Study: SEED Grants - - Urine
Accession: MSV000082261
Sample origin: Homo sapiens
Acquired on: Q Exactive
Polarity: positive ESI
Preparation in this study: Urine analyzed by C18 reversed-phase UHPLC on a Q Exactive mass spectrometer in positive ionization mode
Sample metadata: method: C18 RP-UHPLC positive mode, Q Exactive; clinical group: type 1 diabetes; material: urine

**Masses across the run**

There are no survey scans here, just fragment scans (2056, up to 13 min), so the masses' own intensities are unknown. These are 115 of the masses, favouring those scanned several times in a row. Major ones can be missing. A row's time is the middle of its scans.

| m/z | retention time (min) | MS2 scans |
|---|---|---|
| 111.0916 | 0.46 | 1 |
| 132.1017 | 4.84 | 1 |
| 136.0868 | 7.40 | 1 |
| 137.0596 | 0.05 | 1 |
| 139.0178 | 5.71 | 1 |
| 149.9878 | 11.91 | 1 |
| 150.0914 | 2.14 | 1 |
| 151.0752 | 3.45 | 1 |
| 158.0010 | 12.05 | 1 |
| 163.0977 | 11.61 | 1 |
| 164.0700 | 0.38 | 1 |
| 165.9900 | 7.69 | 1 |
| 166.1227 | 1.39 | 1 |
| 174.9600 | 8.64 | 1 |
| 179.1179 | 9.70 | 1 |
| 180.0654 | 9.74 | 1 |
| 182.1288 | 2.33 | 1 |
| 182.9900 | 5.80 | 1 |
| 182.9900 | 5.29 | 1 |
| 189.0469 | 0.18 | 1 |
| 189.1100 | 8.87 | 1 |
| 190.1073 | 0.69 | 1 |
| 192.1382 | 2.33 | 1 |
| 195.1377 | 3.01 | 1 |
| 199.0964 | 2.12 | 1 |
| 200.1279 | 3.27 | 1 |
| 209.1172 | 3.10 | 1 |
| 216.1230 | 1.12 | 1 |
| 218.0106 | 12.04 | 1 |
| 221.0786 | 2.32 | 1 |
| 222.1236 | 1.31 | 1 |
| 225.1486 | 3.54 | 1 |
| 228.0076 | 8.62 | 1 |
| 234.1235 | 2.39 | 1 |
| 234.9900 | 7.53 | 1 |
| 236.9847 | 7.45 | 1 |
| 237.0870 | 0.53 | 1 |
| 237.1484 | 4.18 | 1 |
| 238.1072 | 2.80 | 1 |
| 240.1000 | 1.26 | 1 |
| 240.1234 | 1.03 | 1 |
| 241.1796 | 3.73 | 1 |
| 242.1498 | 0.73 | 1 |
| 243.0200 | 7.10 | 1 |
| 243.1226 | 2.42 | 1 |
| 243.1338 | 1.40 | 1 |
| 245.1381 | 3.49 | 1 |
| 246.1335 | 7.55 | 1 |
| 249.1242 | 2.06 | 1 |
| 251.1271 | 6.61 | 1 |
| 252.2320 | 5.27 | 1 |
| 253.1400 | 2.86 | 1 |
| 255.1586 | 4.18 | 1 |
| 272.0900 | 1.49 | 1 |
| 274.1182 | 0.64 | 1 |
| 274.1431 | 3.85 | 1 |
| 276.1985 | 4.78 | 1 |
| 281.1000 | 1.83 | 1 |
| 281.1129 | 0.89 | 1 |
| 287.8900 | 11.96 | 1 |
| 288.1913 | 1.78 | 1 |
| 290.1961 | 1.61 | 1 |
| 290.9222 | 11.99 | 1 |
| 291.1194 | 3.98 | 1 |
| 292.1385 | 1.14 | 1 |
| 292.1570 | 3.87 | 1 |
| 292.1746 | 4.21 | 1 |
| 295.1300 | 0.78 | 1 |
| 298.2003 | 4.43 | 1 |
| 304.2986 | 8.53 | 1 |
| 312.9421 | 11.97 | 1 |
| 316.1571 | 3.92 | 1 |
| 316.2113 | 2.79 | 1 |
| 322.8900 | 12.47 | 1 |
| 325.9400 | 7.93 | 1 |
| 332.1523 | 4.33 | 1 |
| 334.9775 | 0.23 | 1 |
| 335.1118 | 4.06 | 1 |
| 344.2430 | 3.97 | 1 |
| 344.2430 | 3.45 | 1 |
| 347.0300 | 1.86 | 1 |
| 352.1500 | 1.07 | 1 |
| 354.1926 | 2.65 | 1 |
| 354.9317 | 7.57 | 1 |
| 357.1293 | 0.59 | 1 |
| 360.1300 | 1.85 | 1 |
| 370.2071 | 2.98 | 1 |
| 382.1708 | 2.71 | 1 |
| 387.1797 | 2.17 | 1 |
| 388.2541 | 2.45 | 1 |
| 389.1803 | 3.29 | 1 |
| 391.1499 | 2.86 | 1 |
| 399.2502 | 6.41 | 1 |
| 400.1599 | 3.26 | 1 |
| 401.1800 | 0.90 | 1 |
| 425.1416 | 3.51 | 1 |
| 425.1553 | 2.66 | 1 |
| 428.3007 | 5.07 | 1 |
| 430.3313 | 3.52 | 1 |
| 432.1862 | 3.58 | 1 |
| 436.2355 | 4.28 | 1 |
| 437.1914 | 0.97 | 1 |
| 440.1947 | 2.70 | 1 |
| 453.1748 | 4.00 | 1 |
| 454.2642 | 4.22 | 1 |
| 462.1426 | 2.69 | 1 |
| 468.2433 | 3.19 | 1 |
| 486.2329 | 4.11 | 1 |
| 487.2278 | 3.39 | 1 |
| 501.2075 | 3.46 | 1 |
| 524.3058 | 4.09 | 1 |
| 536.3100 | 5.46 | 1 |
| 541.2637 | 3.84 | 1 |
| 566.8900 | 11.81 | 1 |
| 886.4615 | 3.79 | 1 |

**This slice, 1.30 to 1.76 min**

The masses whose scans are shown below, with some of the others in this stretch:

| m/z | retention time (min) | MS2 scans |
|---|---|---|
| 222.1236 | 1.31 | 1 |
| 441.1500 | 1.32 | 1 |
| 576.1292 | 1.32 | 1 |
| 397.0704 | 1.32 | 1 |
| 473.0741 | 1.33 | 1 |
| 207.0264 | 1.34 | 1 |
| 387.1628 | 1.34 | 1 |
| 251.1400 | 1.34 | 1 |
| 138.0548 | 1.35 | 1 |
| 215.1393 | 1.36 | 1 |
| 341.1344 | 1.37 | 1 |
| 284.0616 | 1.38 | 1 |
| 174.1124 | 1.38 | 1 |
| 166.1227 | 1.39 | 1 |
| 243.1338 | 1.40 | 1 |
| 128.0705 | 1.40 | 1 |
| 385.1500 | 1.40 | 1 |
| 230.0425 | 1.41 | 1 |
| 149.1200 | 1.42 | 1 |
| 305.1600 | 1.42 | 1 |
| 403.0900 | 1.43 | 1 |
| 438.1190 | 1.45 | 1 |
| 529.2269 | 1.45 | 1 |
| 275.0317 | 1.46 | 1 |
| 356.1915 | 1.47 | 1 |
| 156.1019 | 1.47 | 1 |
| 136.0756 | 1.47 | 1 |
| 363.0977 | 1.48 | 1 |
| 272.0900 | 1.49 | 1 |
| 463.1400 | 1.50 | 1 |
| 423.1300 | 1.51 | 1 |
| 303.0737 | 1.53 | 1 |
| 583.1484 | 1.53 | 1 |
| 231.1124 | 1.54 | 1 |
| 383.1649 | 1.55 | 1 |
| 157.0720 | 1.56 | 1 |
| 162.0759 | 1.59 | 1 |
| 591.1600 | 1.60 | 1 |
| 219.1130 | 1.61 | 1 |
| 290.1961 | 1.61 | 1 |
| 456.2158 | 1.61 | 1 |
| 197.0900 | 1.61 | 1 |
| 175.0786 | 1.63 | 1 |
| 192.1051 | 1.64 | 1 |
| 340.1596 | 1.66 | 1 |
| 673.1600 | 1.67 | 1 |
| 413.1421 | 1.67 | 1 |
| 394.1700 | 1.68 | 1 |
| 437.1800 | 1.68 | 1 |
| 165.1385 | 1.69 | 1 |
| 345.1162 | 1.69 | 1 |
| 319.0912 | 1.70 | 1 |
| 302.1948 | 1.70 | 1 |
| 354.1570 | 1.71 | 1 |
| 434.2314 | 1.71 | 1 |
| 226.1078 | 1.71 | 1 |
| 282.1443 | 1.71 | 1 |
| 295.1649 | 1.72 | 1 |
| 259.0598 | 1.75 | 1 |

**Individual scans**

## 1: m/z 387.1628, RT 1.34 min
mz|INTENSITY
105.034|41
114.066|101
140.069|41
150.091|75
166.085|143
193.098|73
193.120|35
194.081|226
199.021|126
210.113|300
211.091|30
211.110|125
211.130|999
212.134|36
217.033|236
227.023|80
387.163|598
Ion formula probably C16H28NaO9+. This scan alone may not settle the call.
Assigned peaks: m/z 387.163 precursor | m/z 217.033 C6H10NaO7+ | m/z 211.130 C10H20NaO3+ | m/z 199.021 C6H8NaO6+ | m/z 105.034 C7H5O+

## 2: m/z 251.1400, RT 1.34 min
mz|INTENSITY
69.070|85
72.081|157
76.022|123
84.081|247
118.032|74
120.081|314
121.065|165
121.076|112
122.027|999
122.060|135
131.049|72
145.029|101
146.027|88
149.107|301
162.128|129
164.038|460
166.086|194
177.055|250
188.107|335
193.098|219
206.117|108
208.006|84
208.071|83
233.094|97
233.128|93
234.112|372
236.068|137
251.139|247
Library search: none. Formula: undetermined. Fragments with one fitting formula: 166.086 C9H12NO2+, 162.128 C11H16N+, 149.107 C9H13N2+, 122.060 C7H8NO+, 121.076 C7H9N2+, 121.065 C8H9O+, 120.081 C8H10N+, 84.081 C5H10N+, 72.081 C4H10N+, 69.070 C5H9+.

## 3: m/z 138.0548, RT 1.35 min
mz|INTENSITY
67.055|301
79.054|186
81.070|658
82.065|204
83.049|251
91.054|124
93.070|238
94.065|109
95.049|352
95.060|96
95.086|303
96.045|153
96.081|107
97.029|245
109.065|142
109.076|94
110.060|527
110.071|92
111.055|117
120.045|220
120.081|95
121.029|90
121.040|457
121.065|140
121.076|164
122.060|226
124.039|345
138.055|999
Ion formula C7H8NO2+; adduct and structure open.
Assigned peaks: m/z 138.055 precursor | m/z 124.039 C6H6NO2+ (loss of CH2) | m/z 121.029 C7H5O2+ (loss of NH3) | m/z 120.045 C7H6NO+ (loss of H2O) | m/z 110.060 C6H8NO+ (loss of CO) | m/z 97.029 C5H5O2+ (loss of C2H3N) | m/z 96.045 C5H6NO+ (loss of C2H2O) | m/z 95.049 C6H7O+ (loss of HNCO) | m/z 94.065 C6H8N+ (loss of CO2) | m/z 83.049 C5H7O+ (loss of C2HNO) | m/z 82.065 C5H8N+ (loss of C2O2) | m/z 79.054 C6H7+ (loss of CHNO2) | m/z 67.055 C5H7+ (loss of C2HNO2)

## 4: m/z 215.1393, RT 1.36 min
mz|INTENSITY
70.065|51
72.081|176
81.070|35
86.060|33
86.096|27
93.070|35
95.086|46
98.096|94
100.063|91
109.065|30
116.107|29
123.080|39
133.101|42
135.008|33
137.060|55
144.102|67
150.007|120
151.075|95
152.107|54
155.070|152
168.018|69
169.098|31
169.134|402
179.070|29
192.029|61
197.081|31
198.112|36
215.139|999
Ion formula probably C10H19N2O3+. Class: Carboxylic acids and derivatives.
Assigned peaks: m/z 215.139 precursor | m/z 198.112 C10H16NO3+ (loss of NH3) | m/z 169.134 C9H17N2O+ (loss of CH2O2) | m/z 169.098 C8H13N2O2+ (loss of C2H6O) | m/z 155.070 C8H11O3+ (loss of C2H8N2) | m/z 152.107 C9H14NO+ (loss of CH5NO2) | m/z 151.075 C9H11O2+ | m/z 144.102 C7H14NO2+ (loss of C3H5NO) | m/z 137.060 C8H9O2+ | m/z 123.080 C8H11O+ (loss of C2H8N2O2) | m/z 116.107 C6H14NO+ (loss of C4H5NO2) | m/z 109.065 C7H9O+ | m/z 98.096 C6H12N+ | m/z 95.086 C7H11+ | m/z 93.070 C7H9+ | m/z 86.096 C5H12N+ | m/z 86.060 C4H8NO+ | m/z 81.070 C6H9+ | m/z 72.081 C4H10N+ | m/z 70.065 C4H8N+

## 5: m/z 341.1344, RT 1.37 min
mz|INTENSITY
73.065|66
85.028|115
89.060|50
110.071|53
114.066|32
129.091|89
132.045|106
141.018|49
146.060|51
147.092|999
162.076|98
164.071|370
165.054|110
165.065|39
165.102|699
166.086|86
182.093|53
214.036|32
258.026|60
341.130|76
Ion formula probably C15H21N2O7+.
Assigned peaks: m/z 341.130 precursor | m/z 166.086 C9H12NO2+ | m/z 165.102 C9H13N2O+ | m/z 165.054 C9H9O3+ | m/z 164.071 C9H10NO2+ | m/z 162.076 C6H12NO4+ | m/z 147.092 C9H11N2+ | m/z 146.060 C9H8NO+ | m/z 141.018 C6H5O4+ | m/z 132.045 C8H6NO+ | m/z 129.091 C7H13O2+ | m/z 89.060 C4H9O2+ | m/z 85.028 C4H5O2+ | m/z 73.065 C4H9O+

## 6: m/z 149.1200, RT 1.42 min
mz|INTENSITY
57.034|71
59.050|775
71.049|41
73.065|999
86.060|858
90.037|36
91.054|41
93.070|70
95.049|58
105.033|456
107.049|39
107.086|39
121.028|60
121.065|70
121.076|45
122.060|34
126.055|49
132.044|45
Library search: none. Formula: undetermined. Fragments with one fitting formula: 93.070 C7H9+.

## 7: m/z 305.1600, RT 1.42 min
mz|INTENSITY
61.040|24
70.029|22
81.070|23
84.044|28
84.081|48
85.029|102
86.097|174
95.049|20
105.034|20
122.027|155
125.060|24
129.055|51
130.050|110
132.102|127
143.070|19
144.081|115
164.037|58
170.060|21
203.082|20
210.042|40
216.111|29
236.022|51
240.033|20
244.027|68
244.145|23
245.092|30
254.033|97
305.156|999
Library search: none. Formula: undetermined. Fragments with one fitting formula: 144.081 C10H10N+, 143.070 C7H11O3+, 132.102 C6H14NO2+, 130.050 C5H8NO3+, 129.055 C6H9O3+, 125.060 C7H9O2+, 86.097 C5H12N+, 85.029 C4H5O2+, 84.081 C5H10N+, 84.044 C4H6NO+, 81.070 C6H9+, 70.029 C3H4NO+.

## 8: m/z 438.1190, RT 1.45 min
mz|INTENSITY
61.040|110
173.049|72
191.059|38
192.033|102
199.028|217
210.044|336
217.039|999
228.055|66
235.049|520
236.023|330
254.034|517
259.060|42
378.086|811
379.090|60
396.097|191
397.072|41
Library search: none. Formula: undetermined.

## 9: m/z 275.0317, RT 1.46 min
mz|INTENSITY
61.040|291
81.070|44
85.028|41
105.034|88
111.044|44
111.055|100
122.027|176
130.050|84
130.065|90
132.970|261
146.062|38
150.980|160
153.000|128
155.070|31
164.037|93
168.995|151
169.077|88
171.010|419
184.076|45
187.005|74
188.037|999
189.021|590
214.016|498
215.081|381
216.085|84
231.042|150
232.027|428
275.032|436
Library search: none. Formula: undetermined. Mass differences fit HNCO to 232.027, CO2 to 231.042. Fragments with one fitting formula: 130.065 C9H8N+, 130.050 C5H8NO3+, 111.055 C5H7N2O+.

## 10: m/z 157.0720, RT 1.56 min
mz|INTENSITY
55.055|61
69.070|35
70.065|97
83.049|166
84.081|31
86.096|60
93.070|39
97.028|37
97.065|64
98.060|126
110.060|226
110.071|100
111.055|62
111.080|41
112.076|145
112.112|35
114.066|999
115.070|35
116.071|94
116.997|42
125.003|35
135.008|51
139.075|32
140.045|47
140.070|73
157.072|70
Ion formula C5H9N4O2+; adduct and structure open.
Assigned peaks: m/z 157.072 precursor | m/z 140.045 C5H6N3O2+ (loss of NH3) | m/z 114.066 C4H8N3O+ (loss of HNCO) | m/z 70.065 C4H8N+ (loss of CHN3O2)

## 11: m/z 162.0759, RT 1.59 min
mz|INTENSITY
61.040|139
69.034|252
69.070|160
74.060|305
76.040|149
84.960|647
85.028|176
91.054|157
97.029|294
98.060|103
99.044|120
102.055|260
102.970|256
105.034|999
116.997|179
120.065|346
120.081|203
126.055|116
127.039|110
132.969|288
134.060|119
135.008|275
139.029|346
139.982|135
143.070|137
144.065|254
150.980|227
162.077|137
C6H12NO4+; most likely C6H11NO4 as [M+H]+. No structure assigned.

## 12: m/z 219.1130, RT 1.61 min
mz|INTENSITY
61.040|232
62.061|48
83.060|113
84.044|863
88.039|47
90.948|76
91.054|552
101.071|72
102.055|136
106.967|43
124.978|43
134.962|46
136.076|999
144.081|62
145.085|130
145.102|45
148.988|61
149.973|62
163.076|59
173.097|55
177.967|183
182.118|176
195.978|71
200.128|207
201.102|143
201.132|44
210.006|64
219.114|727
C12H15N2O2+; most likely C12H14N2O2 as [M+H]+. No structure assigned.
Assigned peaks: m/z 219.114 precursor | m/z 201.102 C12H13N2O+ (loss of H2O) | m/z 163.076 C10H11O2+ (loss of C2H4N2) | m/z 145.102 C11H13+ (loss of CH2N2O2) | m/z 144.081 C10H10N+ (loss of C2H5NO2) | m/z 136.076 C8H10NO+ (loss of C4H5NO) | m/z 102.055 C4H8NO2+ | m/z 101.071 C4H9N2O+ | m/z 91.054 C7H7+ | m/z 88.039 C3H6NO2+ | m/z 84.044 C4H6NO+ | m/z 83.060 C4H7N2+ | m/z 62.061 C2H8NO+

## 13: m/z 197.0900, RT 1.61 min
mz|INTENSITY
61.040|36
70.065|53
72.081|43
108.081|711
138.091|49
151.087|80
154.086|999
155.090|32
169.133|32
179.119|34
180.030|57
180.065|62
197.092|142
Ion formula probably C7H14N2NaO3+. Another ion of the same compound would help confirm this.

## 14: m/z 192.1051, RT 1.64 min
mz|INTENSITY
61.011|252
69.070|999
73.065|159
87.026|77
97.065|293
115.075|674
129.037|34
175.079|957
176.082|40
Ion formula C8H18NO2S+; adduct and structure open.
Assigned peaks: m/z 175.079 C8H15O2S+ (loss of NH3) | m/z 115.075 C6H11O2+ (loss of C2H7NS) | m/z 97.065 C6H9O+ | m/z 87.026 C4H7S+ | m/z 73.065 C4H9O+ | m/z 69.070 C5H9+ | m/z 61.011 C2H5S+

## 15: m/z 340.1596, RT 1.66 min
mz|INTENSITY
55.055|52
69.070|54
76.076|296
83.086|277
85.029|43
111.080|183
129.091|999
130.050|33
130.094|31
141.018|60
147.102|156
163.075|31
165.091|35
Ion formula C13H26NO9+; adduct and structure open.
Assigned peaks: m/z 147.102 C7H15O3+ | m/z 141.018 C6H5O4+ | m/z 129.091 C7H13O2+ | m/z 111.080 C7H11O+ | m/z 85.029 C4H5O2+ | m/z 83.086 C6H11+ | m/z 69.070 C5H9+ | m/z 55.055 C4H7+

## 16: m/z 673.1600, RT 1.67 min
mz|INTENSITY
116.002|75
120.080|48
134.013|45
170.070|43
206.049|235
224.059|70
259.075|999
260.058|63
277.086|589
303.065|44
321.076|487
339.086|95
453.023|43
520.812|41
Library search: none. Formula candidates: C22H34N4O18P+, score 0.18.

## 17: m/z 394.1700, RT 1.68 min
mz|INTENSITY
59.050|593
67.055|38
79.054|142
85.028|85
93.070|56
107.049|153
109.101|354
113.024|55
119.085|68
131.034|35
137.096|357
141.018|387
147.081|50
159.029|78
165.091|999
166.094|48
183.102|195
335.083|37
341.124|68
C16H28NO10+; most likely C16H24O10 as [M+NH4]+. No structure assigned.
Assigned peaks: m/z 341.124 C16H21O8+ (loss of 2 H2O + NH3) | m/z 183.102 C10H15O3+ | m/z 165.091 C10H13O2+ | m/z 159.029 C6H7O5+ | m/z 147.081 C10H11O+ | m/z 141.018 C6H5O4+ | m/z 137.096 C9H13O+ | m/z 119.085 C9H11+ | m/z 113.024 C5H5O3+ | m/z 109.101 C8H13+ | m/z 107.049 C7H7O+ | m/z 93.070 C7H9+ | m/z 85.028 C4H5O2+ | m/z 79.054 C6H7+ | m/z 59.050 C3H7O+

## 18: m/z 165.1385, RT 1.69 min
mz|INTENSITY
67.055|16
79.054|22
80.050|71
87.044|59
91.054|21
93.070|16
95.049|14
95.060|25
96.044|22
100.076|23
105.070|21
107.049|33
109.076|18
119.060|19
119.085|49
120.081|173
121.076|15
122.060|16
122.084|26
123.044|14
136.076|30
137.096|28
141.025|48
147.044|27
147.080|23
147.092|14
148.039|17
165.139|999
C10H17N2+; most likely C10H16N2 as [M+H]+. No structure assigned.
Assigned peaks: m/z 165.139 precursor | m/z 121.076 C7H9N2+ (loss of C3H8) | m/z 120.081 C8H10N+ (loss of C2H7N) | m/z 119.085 C9H11+ (loss of CH6N2) | m/z 109.076 C6H9N2+ (loss of C4H8) | m/z 105.070 C8H9+ (loss of C2H8N2) | m/z 95.060 C5H7N2+ (loss of C5H10) | m/z 93.070 C7H9+ (loss of C3H8N2) | m/z 91.054 C7H7+ (loss of C3H10N2) | m/z 80.050 C5H6N+ (loss of C5H11N) | m/z 79.054 C6H7+ (loss of C4H10N2) | m/z 67.055 C5H7+ (loss of C5H10N2)

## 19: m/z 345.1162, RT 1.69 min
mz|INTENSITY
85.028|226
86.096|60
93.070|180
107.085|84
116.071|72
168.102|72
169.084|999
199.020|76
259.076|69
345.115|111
Ion formula probably C13H22NaO9+.
Assigned peaks: m/z 345.115 precursor | m/z 199.020 C6H8NaO6+ | m/z 169.084 C7H14NaO3+ | m/z 107.085 C8H11+ | m/z 93.070 C7H9+ | m/z 85.028 C4H5O2+

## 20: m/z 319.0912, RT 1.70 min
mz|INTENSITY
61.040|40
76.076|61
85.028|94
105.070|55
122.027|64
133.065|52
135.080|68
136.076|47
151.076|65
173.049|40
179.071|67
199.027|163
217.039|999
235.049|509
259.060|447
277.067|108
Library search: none. Formula: undetermined. Fragments with one fitting formula: 151.076 C9H11O2+, 135.080 C9H11O+, 105.070 C8H9+, 85.028 C4H5O2+, 76.076 C3H10NO+.

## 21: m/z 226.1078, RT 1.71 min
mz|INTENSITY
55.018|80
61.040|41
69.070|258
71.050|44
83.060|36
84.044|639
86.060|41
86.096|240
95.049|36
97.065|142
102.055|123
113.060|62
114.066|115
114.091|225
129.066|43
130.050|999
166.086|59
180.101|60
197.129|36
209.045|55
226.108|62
Ion formula C11H16NO4+; adduct and structure open. Class: Carboxylic acids and derivatives.
Assigned peaks: m/z 226.108 precursor | m/z 180.101 C10H14NO2+ (loss of CH2O2) | m/z 166.086 C9H12NO2+ (loss of C2H4O2) | m/z 130.050 C5H8NO3+ (loss of C6H8O) | m/z 114.091 C6H12NO+ | m/z 113.060 C6H9O2+ | m/z 102.055 C4H8NO2+ | m/z 97.065 C6H9O+ | m/z 86.096 C5H12N+ | m/z 86.060 C4H8NO+ | m/z 84.044 C4H6NO+ | m/z 71.050 C4H7O+ | m/z 69.070 C5H9+ | m/z 55.018 C3H3O+

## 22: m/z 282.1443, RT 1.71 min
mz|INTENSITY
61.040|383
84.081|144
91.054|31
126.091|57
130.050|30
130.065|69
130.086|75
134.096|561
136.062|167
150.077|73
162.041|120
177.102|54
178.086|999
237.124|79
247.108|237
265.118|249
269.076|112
C13H20N3O4+; most likely C13H16N2O4 as [M+NH4]+. No structure assigned. Class: Carboxylic acids and derivatives.
Assigned peaks: m/z 265.118 C13H17N2O4+ (loss of NH3) | m/z 247.108 C13H15N2O3+ (loss of H2O + NH3) | m/z 237.124 C12H17N2O3+ (loss of CH3NO) | m/z 178.086 C10H12NO2+ | m/z 177.102 C10H13N2O+ | m/z 134.096 C9H12N+ | m/z 130.086 C6H12NO2+ | m/z 130.065 C9H8N+ | m/z 126.091 C7H12NO+ | m/z 84.081 C5H10N+

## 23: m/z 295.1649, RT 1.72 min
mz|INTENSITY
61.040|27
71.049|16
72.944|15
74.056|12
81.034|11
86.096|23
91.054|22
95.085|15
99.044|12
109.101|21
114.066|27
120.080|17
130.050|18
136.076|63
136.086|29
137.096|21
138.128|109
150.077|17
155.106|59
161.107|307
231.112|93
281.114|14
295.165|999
Ion formula C15H23N2O4+; adduct and structure open.
Assigned peaks: m/z 295.165 precursor | m/z 231.112 C13H15N2O2+ | m/z 161.107 C10H13N2+ | m/z 155.106 C9H15O2+ | m/z 138.128 C9H16N+ | m/z 137.096 C9H13O+ | m/z 136.076 C8H10NO+ | m/z 130.050 C5H8NO3+ | m/z 120.080 C8H10N+ | m/z 109.101 C8H13+ | m/z 95.085 C7H11+ | m/z 91.054 C7H7+ | m/z 86.096 C5H12N+ | m/z 71.049 C4H7O+

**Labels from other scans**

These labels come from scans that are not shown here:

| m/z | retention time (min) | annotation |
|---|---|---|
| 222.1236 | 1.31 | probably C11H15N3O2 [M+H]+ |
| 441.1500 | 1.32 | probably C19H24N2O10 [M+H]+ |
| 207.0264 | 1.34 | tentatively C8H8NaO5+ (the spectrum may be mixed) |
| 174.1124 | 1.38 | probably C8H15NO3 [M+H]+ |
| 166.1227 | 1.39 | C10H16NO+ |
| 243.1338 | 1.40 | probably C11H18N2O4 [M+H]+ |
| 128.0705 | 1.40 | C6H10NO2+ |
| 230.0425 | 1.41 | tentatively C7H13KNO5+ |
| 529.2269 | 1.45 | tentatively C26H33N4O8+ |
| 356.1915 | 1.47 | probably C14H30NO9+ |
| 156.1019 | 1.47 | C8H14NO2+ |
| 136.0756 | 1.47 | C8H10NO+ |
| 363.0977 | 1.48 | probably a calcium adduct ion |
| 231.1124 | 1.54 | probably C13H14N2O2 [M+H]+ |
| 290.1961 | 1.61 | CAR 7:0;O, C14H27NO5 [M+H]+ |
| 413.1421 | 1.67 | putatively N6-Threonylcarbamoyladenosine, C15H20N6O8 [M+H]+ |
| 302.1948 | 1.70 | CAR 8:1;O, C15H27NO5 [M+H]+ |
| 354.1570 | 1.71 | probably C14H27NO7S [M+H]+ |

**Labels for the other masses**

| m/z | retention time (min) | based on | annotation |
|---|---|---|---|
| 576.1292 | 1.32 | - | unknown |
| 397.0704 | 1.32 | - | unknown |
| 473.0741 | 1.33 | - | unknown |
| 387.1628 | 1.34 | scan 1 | tentatively C16H28NaO9+ |
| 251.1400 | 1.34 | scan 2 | unknown |
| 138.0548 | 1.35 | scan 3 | C7H8NO2+ |
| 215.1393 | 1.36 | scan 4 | tentatively C10H19N2O3+ |
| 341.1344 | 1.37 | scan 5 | tentatively C15H21N2O7+ |
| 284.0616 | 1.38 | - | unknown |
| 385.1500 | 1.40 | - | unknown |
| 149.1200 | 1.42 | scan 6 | unknown |
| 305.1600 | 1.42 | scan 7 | unknown |
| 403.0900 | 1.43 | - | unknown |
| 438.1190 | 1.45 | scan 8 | unknown |
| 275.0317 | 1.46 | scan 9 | unknown |
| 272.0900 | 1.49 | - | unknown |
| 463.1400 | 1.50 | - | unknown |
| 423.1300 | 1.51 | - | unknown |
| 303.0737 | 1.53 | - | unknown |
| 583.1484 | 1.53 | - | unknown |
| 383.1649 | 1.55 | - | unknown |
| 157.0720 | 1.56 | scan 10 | C5H9N4O2+ |
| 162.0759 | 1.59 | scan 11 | probably C6H11NO4 [M+H]+ |
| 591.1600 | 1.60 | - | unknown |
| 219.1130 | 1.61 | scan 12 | probably C12H14N2O2 [M+H]+ |
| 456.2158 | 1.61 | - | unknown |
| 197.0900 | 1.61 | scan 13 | tentatively C7H14N2NaO3+ |
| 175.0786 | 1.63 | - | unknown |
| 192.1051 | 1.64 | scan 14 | C8H18NO2S+ |
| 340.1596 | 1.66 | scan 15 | C13H26NO9+ |
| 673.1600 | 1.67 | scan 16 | unknown |
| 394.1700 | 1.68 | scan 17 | probably C16H24O10 [M+NH4]+ |
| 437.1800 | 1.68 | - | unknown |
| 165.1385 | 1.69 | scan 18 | probably C10H16N2 [M+H]+ |
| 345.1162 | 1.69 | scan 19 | tentatively C13H22NaO9+ |
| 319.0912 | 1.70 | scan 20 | unknown |
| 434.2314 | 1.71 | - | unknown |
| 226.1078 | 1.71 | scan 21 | C11H16NO4+ |
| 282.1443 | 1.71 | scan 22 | probably C13H16N2O4 [M+NH4]+ |
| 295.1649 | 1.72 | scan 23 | C15H23N2O4+ |
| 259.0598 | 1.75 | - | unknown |